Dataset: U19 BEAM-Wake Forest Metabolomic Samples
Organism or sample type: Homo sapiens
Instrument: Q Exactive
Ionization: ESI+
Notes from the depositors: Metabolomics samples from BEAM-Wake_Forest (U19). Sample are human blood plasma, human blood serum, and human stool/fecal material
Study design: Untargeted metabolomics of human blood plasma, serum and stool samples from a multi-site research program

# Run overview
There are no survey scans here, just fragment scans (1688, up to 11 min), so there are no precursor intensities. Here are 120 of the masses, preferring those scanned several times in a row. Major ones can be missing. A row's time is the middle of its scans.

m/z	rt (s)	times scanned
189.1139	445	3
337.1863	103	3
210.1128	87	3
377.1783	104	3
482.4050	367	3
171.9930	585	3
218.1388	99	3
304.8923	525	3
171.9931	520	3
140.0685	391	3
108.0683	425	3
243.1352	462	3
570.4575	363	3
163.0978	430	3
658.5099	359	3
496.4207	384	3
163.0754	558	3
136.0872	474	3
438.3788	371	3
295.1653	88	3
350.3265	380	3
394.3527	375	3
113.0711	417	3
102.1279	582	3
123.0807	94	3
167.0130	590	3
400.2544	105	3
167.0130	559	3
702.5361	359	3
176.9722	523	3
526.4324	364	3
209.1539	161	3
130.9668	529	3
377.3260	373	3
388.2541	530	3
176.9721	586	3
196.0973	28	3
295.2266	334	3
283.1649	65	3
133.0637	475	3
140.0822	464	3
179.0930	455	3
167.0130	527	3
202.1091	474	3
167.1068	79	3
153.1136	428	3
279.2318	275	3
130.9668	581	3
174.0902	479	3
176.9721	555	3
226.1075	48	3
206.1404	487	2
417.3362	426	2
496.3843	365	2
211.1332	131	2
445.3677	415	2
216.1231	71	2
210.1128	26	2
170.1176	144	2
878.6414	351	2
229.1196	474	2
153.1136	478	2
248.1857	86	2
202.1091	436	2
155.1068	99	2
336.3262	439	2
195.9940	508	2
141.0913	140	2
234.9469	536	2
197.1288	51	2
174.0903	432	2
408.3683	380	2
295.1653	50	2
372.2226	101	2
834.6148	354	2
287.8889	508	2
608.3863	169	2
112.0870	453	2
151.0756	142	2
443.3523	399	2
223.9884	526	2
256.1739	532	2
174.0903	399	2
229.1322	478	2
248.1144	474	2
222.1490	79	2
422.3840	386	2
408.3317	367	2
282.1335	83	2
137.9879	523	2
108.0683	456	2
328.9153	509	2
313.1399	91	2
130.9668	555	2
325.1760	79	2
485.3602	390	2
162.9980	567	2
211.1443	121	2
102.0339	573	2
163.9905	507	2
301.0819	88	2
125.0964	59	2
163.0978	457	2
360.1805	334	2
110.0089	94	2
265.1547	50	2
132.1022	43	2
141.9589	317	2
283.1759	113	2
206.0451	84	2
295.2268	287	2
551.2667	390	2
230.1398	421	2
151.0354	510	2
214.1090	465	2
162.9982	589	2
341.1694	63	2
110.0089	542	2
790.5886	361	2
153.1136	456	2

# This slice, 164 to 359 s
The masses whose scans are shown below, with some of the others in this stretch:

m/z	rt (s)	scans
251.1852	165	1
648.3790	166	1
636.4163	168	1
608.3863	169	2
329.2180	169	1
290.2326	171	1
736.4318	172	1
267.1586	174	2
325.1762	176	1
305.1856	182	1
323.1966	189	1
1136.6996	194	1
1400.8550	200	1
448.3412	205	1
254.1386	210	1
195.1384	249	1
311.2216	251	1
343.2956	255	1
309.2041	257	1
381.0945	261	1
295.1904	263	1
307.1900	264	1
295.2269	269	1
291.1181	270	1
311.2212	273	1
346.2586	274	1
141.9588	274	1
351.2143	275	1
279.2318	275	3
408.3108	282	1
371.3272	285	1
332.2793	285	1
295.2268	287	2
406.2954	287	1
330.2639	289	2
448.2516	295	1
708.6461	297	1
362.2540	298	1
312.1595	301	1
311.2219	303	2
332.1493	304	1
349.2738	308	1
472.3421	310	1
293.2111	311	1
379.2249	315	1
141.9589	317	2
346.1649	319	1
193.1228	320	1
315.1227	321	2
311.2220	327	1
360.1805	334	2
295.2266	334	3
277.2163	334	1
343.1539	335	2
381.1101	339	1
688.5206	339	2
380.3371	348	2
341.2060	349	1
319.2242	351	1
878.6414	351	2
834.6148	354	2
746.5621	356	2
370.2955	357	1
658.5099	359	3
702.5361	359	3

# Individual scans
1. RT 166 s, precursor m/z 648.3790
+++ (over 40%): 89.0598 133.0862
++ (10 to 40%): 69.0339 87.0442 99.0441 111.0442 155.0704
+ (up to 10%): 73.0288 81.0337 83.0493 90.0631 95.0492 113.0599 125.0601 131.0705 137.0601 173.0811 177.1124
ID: Likely formula C28H54O15 ([M+NH4]+, ion C28H58NO15+). Estimated probability 0.96.
Peaks:
- 69.0339 C4H5O+
- 73.0288 C3H5O2+
- 83.0493 C5H7O+
- 87.0442 C4H7O2+
- 89.0598 C4H9O2+
- 99.0441 C5H7O2+
- 111.0442 C6H7O2+
- 125.0601 C7H9O2+
- 131.0705 C6H11O3+
- 133.0862 C6H13O3+
- 155.0704 C8H11O3+
- 173.0811 C8H13O4+
- 177.1124 C8H17O4+
Candidates for C28H54O15 [M+NH4]+, with the chance of each:
- OCCOCCOCCOCCOCCOCCOC1COC2C(OCCOCCOCCOCCOCCO)COC12 (in silico): 0.14
- other: 0.86

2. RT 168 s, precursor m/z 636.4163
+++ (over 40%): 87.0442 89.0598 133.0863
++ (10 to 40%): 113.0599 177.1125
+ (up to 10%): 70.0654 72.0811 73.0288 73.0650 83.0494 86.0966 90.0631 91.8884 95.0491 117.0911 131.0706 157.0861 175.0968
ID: Likely formula C28H58O14 ([M+NH4]+, ion C28H62NO14+). Estimated probability 0.91. Class: Organooxygen compounds.
Peaks:
- 87.0442 C4H7O2+
- 89.0598 C4H9O2+
- 113.0599 C6H9O2+
- 131.0706 C6H11O3+
- 133.0863 C6H13O3+
- 177.1125 C8H17O4+
Candidates for C28H58O14 [M+NH4]+, with the chance of each:
- CCOCCOCCOCCOCCOCCOCCOCCOCCOCCOCCOCCOCCOCCO: 0.19
- OCCOCCOCCOCCOCCOCCOCCCCOCCOCCOCCOCCOCCOCCO (in silico): 0.13
- other: 0.68

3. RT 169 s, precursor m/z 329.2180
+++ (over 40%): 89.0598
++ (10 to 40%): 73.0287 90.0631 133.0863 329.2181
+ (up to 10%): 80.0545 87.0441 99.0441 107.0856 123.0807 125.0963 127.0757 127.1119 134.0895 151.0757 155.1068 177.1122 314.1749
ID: Likely formula C15H28N4O4 ([M+H]+, ion C15H29N4O4+). Estimated probability 0.89. Class: Carboxylic acids and derivatives. This scan alone may not settle the call.
Peaks:
- 73.0287 C3H5O2+
- 87.0441 C4H7O2+
- 99.0441 C5H7O2+
- 107.0856 C8H11+
- 123.0807 C8H11O+
- 125.0963 C8H13O+
- 127.0757 C7H11O2+
- 127.1119 C8H15O+
- 151.0757 C9H11O2+
- 155.1068 C9H15O2+
- 329.2181 C15H29N4O4+ precursor

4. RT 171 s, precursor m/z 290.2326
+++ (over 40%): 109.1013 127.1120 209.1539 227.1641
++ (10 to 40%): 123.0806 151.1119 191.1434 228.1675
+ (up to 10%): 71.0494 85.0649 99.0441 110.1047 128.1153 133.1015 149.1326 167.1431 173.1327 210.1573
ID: Likely formula C15H28O4 ([M+NH4]+, ion C15H32NO4+). Estimated probability 0.85.
Peaks:
- 71.0494 C4H7O+
- 85.0649 C5H9O+
- 99.0441 C5H7O2+
- 109.1013 C8H13+
- 123.0806 C8H11O+
- 127.1120 C8H15O+
- 133.1015 C10H13+
- 149.1326 C11H17+
- 151.1119 C10H15O+
- 173.1327 C13H17+
- 191.1434 C13H19O+
- 209.1539 C13H21O2+
- 227.1641 C13H23O3+

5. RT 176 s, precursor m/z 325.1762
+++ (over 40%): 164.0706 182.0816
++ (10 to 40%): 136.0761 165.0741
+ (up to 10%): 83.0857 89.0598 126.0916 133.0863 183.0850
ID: Best ion formula, uncertain: C16H25N2O5+. Another ion of the same compound would help confirm this. Estimated probability 0.65.
Peaks:
- 89.0598 C4H9O2+
- 126.0916 C7H12NO+
- 136.0761 C8H10NO+
- 164.0706 C9H10NO2+
- 182.0816 C9H12NO3+

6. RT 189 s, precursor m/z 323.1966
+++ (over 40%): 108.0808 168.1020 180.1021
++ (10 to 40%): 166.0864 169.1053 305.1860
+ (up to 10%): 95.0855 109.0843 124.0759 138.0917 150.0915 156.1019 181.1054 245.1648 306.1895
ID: Best ion formula, uncertain: C17H27N2O4+. Estimated probability 0.64.
Peaks:
- 108.0808 C7H10N+
- 138.0917 C8H12NO+
- 150.0915 C9H12NO+
- 156.1019 C8H14NO2+
- 166.0864 C9H12NO2+
- 168.1020 C9H14NO2+
- 180.1021 C10H14NO2+
- 245.1648 C15H21N2O+
- 305.1860 C17H25N2O3+

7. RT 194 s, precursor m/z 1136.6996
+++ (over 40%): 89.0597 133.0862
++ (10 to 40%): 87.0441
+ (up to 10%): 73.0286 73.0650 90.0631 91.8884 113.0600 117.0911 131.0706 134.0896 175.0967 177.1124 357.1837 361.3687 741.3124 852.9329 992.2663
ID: Tentatively OCCOCCOCCOCCOCCOCCOCCOCCOCCOCCOCCOCCOCCOCCOCCOCCOCCOCCOCCOCCOCCOCCOCCOCCOCCO (C50H102O26, [M+NH4]+). Estimated probability 0.66.
Peaks:
- 87.0441 C4H7O2+
- 89.0597 C4H9O2+
- 117.0911 C6H13O2+
- 131.0706 C6H11O3+
- 133.0862 C6H13O3+
- 177.1124 C8H17O4+
Candidates for C50H102O26 [M+NH4]+, with the chance of each:
- OCCOCCOCCOCCOCCOCCOCCOCCOCCOCCOCCOCCOCCOCCOCCOCCOCCOCCOCCOCCOCCOCCOCCOCCOCCO: 0.66
- other: 0.34

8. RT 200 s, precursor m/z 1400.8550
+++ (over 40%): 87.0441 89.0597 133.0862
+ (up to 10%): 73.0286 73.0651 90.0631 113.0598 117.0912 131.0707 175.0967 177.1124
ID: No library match. No confident formula. Fragments with one fitting formula: 133.0862 C6H13O3+, 131.0707 C6H11O3+, 89.0597 C4H9O2+, 87.0441 C4H7O2+, 73.0651 C4H9O+. Commonly read as 133.0862 (polyethylene glycol unit), 89.0597 (polyethylene glycol unit), though other structures fit.

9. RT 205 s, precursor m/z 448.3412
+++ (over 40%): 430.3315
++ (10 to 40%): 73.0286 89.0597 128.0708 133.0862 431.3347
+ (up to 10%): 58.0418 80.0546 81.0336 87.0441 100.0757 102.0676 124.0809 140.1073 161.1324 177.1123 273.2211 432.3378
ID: Composition C27H46NO4+; not identified further. Estimated probability 0.91. Class: Steroids and steroid derivatives.
Peaks:
- 73.0286 C3H5O2+
- 87.0441 C4H7O2+
- 128.0708 C6H10NO2+
- 430.3315 C27H44NO3+

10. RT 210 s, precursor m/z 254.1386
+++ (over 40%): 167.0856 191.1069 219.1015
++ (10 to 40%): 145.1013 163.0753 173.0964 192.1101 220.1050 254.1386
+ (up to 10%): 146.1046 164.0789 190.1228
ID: Composition C13H20NO4+; not identified further. Estimated probability 1.00. Class: Phenylpropanoic acids.
Peaks:
- 145.1013 C11H13+
- 163.0753 C10H11O2+
- 173.0964 C12H13O+
- 191.1069 C12H15O2+
- 219.1015 C13H15O3+
- 254.1386 C13H20NO4+ precursor

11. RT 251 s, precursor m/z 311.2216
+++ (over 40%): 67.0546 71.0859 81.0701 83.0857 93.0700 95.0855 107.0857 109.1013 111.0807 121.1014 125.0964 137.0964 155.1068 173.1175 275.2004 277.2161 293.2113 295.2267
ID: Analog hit: FA 18:2;O | [M+H-H2O]+ | delta +31.9898 | +O2. That gives C18H31O4+. The link is tentative.
Peaks:
- 67.0546 C5H7+
- 71.0859 C5H11+
- 81.0701 C6H9+
- 83.0857 C6H11+
- 93.0700 C7H9+
- 95.0855 C7H11+
- 107.0857 C8H11+
- 109.1013 C8H13+
- 111.0807 C7H11O+
- 121.1014 C9H13+
- 155.1068 C9H15O2+
- 275.2004 C18H27O2+
- 293.2113 C18H29O3+

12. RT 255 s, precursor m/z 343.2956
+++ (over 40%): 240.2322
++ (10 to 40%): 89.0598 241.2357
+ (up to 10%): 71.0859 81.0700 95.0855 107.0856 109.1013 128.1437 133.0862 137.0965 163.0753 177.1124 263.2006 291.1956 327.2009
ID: Level 3: C19H39N2O3 | [M]+ | Lauramidopropyl betaine or isomer | CCCCCCCCCCCC(=O)NCCC[N+](C)(C)CC(=O)O Chain, branch and double-bond positions are not determined. (Organic acids and derivatives / Carboxylic acids and derivatives).
Peaks:
- 71.0859 C5H11+
- 95.0855 C7H11+
- 109.1013 C8H13+
- 240.2322 C15H30NO+

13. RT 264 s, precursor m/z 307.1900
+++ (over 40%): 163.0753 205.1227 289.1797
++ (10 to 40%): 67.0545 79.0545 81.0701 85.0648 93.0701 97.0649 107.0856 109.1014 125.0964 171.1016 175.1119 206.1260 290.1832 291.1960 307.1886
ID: Composition C18H27O4+; not identified further. Estimated probability 1.00.
Peaks:
- 67.0545 C5H7+
- 79.0545 C6H7+
- 81.0701 C6H9+
- 85.0648 C5H9O+
- 93.0701 C7H9+
- 97.0649 C6H9O+
- 107.0856 C8H11+
- 109.1014 C8H13+
- 125.0964 C8H13O+
- 163.0753 C10H11O2+
- 171.1016 C9H15O3+
- 175.1119 C12H15O+
- 205.1227 C13H17O2+
- 289.1797 C18H25O3+
- 307.1886 C18H27O4+ precursor

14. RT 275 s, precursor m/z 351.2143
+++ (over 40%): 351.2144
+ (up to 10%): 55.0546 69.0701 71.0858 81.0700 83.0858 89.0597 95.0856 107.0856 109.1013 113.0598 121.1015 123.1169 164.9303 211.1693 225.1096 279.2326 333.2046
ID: Likely formula C18H32O5 ([M+Na]+, ion C18H32NaO5+). Another ion of the same compound would help confirm this. Estimated probability 0.92.
Peaks:
- 55.0546 C4H7+
- 69.0701 C5H9+
- 71.0858 C5H11+
- 81.0700 C6H9+
- 83.0858 C6H11+
- 95.0856 C7H11+
- 107.0856 C8H11+
- 109.1013 C8H13+
- 113.0598 C6H9O2+
- 121.1015 C9H13+
- 123.1169 C9H15+
- 211.1693 C13H23O2+
- 225.1096 C10H18NaO4+
- 333.2046 C18H30NaO4+
- 351.2144 C18H32NaO5+ precursor

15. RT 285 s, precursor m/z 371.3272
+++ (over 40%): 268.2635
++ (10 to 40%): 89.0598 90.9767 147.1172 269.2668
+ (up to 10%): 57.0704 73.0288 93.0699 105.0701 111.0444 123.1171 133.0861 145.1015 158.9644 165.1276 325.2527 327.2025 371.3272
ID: Composition C21H43N2O3+; not identified further. Estimated probability 0.99.
Peaks:
- 73.0288 C3H5O2+
- 93.0699 C7H9+
- 147.1172 C11H15+
- 268.2635 C17H34NO+
- 371.3272 C21H43N2O3+ precursor

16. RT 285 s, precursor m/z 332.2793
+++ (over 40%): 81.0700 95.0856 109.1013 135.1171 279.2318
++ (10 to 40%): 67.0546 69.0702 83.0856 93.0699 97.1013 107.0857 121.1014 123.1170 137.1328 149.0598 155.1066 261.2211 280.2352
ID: Likely formula C18H34O4 ([M+NH4]+, ion C18H38NO4+). Estimated probability 0.96.
Peaks:
- 67.0546 C5H7+
- 69.0702 C5H9+
- 81.0700 C6H9+
- 83.0856 C6H11+
- 93.0699 C7H9+
- 95.0856 C7H11+
- 97.1013 C7H13+
- 107.0857 C8H11+
- 109.1013 C8H13+
- 121.1014 C9H13+
- 123.1170 C9H15+
- 135.1171 C10H15+
- 137.1328 C10H17+
- 155.1066 C9H15O2+
- 261.2211 C18H29O+
- 279.2318 C18H31O2+

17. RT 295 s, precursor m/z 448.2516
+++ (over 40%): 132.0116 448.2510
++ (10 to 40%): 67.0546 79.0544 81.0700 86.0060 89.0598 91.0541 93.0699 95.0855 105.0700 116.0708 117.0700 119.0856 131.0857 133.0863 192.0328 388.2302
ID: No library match. No confident formula. Mass differences fit C2H4O2 to 388.2302. Fragments with one fitting formula: 133.0863 C6H13O3+, 131.0857 C10H11+, 119.0856 C9H11+, 117.0700 C9H9+, 116.0708 C5H10NO2+, 105.0700 C8H9+, 95.0855 C7H11+, 93.0699 C7H9+, 91.0541 C7H7+, 89.0598 C4H9O2+, 81.0700 C6H9+, 79.0544 C6H7+, 67.0546 C5H7+. Commonly read as 133.0863 (polyethylene glycol unit), 89.0598 (polyethylene glycol unit), though other structures fit.

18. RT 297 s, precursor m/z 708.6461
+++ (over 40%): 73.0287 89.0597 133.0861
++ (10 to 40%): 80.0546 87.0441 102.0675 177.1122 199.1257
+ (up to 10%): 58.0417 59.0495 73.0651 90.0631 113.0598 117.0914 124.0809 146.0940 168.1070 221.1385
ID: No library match. No confident formula. Fragments with one fitting formula: 133.0861 C6H13O3+, 89.0597 C4H9O2+, 87.0441 C4H7O2+, 73.0651 C4H9O+, 73.0287 C3H5O2+, 59.0495 C3H7O+. Commonly read as 133.0861 (polyethylene glycol unit), 89.0597 (polyethylene glycol unit), though other structures fit.

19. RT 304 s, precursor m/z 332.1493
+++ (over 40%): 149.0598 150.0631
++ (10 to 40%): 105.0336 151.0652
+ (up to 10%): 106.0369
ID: Composition C18H22NO5+; not identified further. Estimated probability 0.96.
Peaks:
- 105.0336 C7H5O+
- 149.0598 C9H9O2+

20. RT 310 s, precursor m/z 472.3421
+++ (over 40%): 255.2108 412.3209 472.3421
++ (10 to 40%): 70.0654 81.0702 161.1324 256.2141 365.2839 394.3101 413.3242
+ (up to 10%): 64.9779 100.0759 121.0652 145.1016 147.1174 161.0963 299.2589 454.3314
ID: Composition C29H46NO4+; not identified further. Estimated probability 1.00. Class: Steroids and steroid derivatives.
Peaks:
- 70.0654 C4H8N+
- 81.0702 C6H9+
- 100.0759 C5H10NO+
- 121.0652 C8H9O+
- 145.1016 C11H13+
- 147.1174 C11H15+
- 161.0963 C11H13O+
- 161.1324 C12H17+
- 255.2108 C19H27+
- 299.2589 C18H35O3+
- 365.2839 C26H37O+
- 394.3101 C27H40NO+
- 412.3209 C27H42NO2+
- 454.3314 C29H44NO3+
- 472.3421 C29H46NO4+ precursor

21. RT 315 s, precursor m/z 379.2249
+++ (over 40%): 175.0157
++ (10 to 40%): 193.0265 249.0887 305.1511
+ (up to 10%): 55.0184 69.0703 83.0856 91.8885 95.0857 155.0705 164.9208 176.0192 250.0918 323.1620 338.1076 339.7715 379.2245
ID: Best ion formula, uncertain: C23H32NaO3+. Another ion of the same compound would help confirm this. Estimated probability 0.81.
Peaks:
- 155.0705 C8H11O3+
- 193.0265 C11H6NaO2+
- 249.0887 C15H14NaO2+
- 305.1511 C19H22NaO2+
- 323.1620 C19H24NaO3+
- 379.2245 C23H32NaO3+ precursor

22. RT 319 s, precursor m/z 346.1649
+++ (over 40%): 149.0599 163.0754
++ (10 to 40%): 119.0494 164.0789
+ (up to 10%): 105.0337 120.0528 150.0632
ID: Composition C19H24NO5+; not identified further. Estimated probability 1.00. Class: Benzene and substituted derivatives.
Peaks:
- 105.0337 C7H5O+
- 119.0494 C8H7O+
- 149.0599 C9H9O2+
- 163.0754 C10H11O2+

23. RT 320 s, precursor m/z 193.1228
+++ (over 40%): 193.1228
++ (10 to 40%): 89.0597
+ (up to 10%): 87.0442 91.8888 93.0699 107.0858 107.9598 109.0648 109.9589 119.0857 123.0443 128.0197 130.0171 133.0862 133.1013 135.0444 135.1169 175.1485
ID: Likely formula C12H16O2 ([M+H]+, ion C12H17O2+). Estimated probability 0.87.
Peaks:
- 87.0442 C4H7O2+
- 93.0699 C7H9+
- 107.0858 C8H11+
- 109.0648 C7H9O+
- 119.0857 C9H11+
- 123.0443 C7H7O2+
- 133.1013 C10H13+
- 135.0444 C8H7O2+
- 135.1169 C10H15+
- 193.1228 C12H17O2+ precursor

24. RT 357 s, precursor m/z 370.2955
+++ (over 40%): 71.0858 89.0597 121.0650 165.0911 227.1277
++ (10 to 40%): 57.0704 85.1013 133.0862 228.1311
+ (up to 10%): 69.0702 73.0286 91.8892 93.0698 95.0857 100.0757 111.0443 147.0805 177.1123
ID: Composition C21H40NO4+; not identified further. Estimated probability 1.00. Class: Phenol ethers.
Peaks:
- 57.0704 C4H9+
- 69.0702 C5H9+
- 71.0858 C5H11+
- 73.0286 C3H5O2+
- 85.1013 C6H13+
- 93.0698 C7H9+
- 95.0857 C7H11+
- 111.0443 C6H7O2+
- 121.0650 C8H9O+
- 147.0805 C10H11O+
- 165.0911 C10H13O2+
- 227.1277 C12H19O4+

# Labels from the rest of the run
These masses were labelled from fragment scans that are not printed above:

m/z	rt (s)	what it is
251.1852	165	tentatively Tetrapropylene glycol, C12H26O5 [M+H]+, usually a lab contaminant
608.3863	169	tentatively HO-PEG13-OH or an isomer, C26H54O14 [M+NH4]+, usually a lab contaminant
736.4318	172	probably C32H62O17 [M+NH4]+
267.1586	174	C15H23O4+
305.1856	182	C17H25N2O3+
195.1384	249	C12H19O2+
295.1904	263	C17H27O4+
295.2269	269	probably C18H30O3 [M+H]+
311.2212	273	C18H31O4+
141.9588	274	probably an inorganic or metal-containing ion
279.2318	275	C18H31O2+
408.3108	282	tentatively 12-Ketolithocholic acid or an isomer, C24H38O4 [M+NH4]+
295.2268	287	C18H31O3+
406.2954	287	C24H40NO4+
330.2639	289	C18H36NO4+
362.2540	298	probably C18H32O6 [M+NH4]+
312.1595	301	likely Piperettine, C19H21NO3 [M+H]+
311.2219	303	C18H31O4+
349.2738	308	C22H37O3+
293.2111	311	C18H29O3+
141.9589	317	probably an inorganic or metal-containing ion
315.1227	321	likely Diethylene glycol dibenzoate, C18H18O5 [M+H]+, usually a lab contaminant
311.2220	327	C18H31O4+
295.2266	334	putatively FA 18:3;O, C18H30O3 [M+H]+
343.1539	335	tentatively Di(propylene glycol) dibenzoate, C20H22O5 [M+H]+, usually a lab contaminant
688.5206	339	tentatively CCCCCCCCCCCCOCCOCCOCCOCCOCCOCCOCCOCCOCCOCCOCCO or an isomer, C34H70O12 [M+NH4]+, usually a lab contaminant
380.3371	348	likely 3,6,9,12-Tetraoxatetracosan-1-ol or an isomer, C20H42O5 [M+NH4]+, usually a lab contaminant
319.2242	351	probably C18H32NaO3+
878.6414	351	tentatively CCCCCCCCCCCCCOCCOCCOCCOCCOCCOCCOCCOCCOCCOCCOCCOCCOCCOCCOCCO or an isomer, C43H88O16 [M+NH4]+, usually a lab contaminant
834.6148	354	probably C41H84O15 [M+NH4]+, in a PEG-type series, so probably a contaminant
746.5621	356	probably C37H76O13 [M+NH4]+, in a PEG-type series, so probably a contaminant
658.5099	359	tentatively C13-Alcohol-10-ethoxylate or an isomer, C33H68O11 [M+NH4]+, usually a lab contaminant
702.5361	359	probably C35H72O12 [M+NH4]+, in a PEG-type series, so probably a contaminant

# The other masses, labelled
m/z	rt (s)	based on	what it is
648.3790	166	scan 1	probably C28H54O15 [M+NH4]+
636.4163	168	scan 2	probably C28H58O14 [M+NH4]+, in a PEG-type series, so probably a contaminant
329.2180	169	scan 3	probably C15H28N4O4 [M+H]+
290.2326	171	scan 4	probably C15H28O4 [M+NH4]+
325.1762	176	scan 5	tentatively C16H25N2O5+
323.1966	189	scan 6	tentatively C17H27N2O4+
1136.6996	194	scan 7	tentatively OCCOCCOCCOCCOCCOCCOCCOCCOCCOCCOCCOCCOCCOCCOCCOCCOCCOCCOCCOCCOCCOCCOCCOCCOCCO, C50H102O26 [M+NH4]+, usually a lab contaminant
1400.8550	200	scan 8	unknown
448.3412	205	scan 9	C27H46NO4+
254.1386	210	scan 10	C13H20NO4+
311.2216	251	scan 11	C18H31O4+
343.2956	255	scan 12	tentatively Lauramidopropyl betaine or an isomer, C19H39N2O3 [M]+, usually a lab contaminant
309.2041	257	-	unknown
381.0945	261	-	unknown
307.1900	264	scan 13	C18H27O4+
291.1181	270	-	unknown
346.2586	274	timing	probably [M+NH4]+ of the molecule that gives 351.2143 (C18H32O5)
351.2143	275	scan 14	probably C18H32O5 [M+Na]+
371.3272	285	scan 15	C21H43N2O3+
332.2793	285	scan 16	probably C18H34O4 [M+NH4]+
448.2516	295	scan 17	unknown
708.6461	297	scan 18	unknown
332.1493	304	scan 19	C18H22NO5+
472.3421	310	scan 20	C29H46NO4+
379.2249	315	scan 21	tentatively C23H32NaO3+
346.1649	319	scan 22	C19H24NO5+
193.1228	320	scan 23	probably C12H16O2 [M+H]+
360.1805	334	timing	probably [M+NH4]+ of the molecule that gives 343.1539 (tentatively Di(propylene glycol) dibenzoate), usually a lab contaminant
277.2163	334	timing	probably [M+H-H2O]+ of the molecule that gives 295.2266 (putatively FA 18:3;O)
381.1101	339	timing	probably [M+K]+ of the molecule that gives 343.1539 (tentatively Di(propylene glycol) dibenzoate), usually a lab contaminant
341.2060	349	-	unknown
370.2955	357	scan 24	C21H40NO4+

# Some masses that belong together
- At 275 s, 2 masses probably come from one molecule, C18H32O5: 351.2143 [M+Na]+ and 346.2586 [M+NH4]+.
- At 334 s, 2 masses probably come from one molecule, putatively FA 18:3;O (C18H30O3): 295.2266 [M+H]+ and 277.2163 [M+H-H2O]+.
- At 335 s, 3 masses probably come from one molecule, tentatively Di(propylene glycol) dibenzoate (C20H22O5), usually a lab contaminant: 343.1539 [M+H]+, 360.1805 [M+NH4]+ and 381.1101 [M+K]+.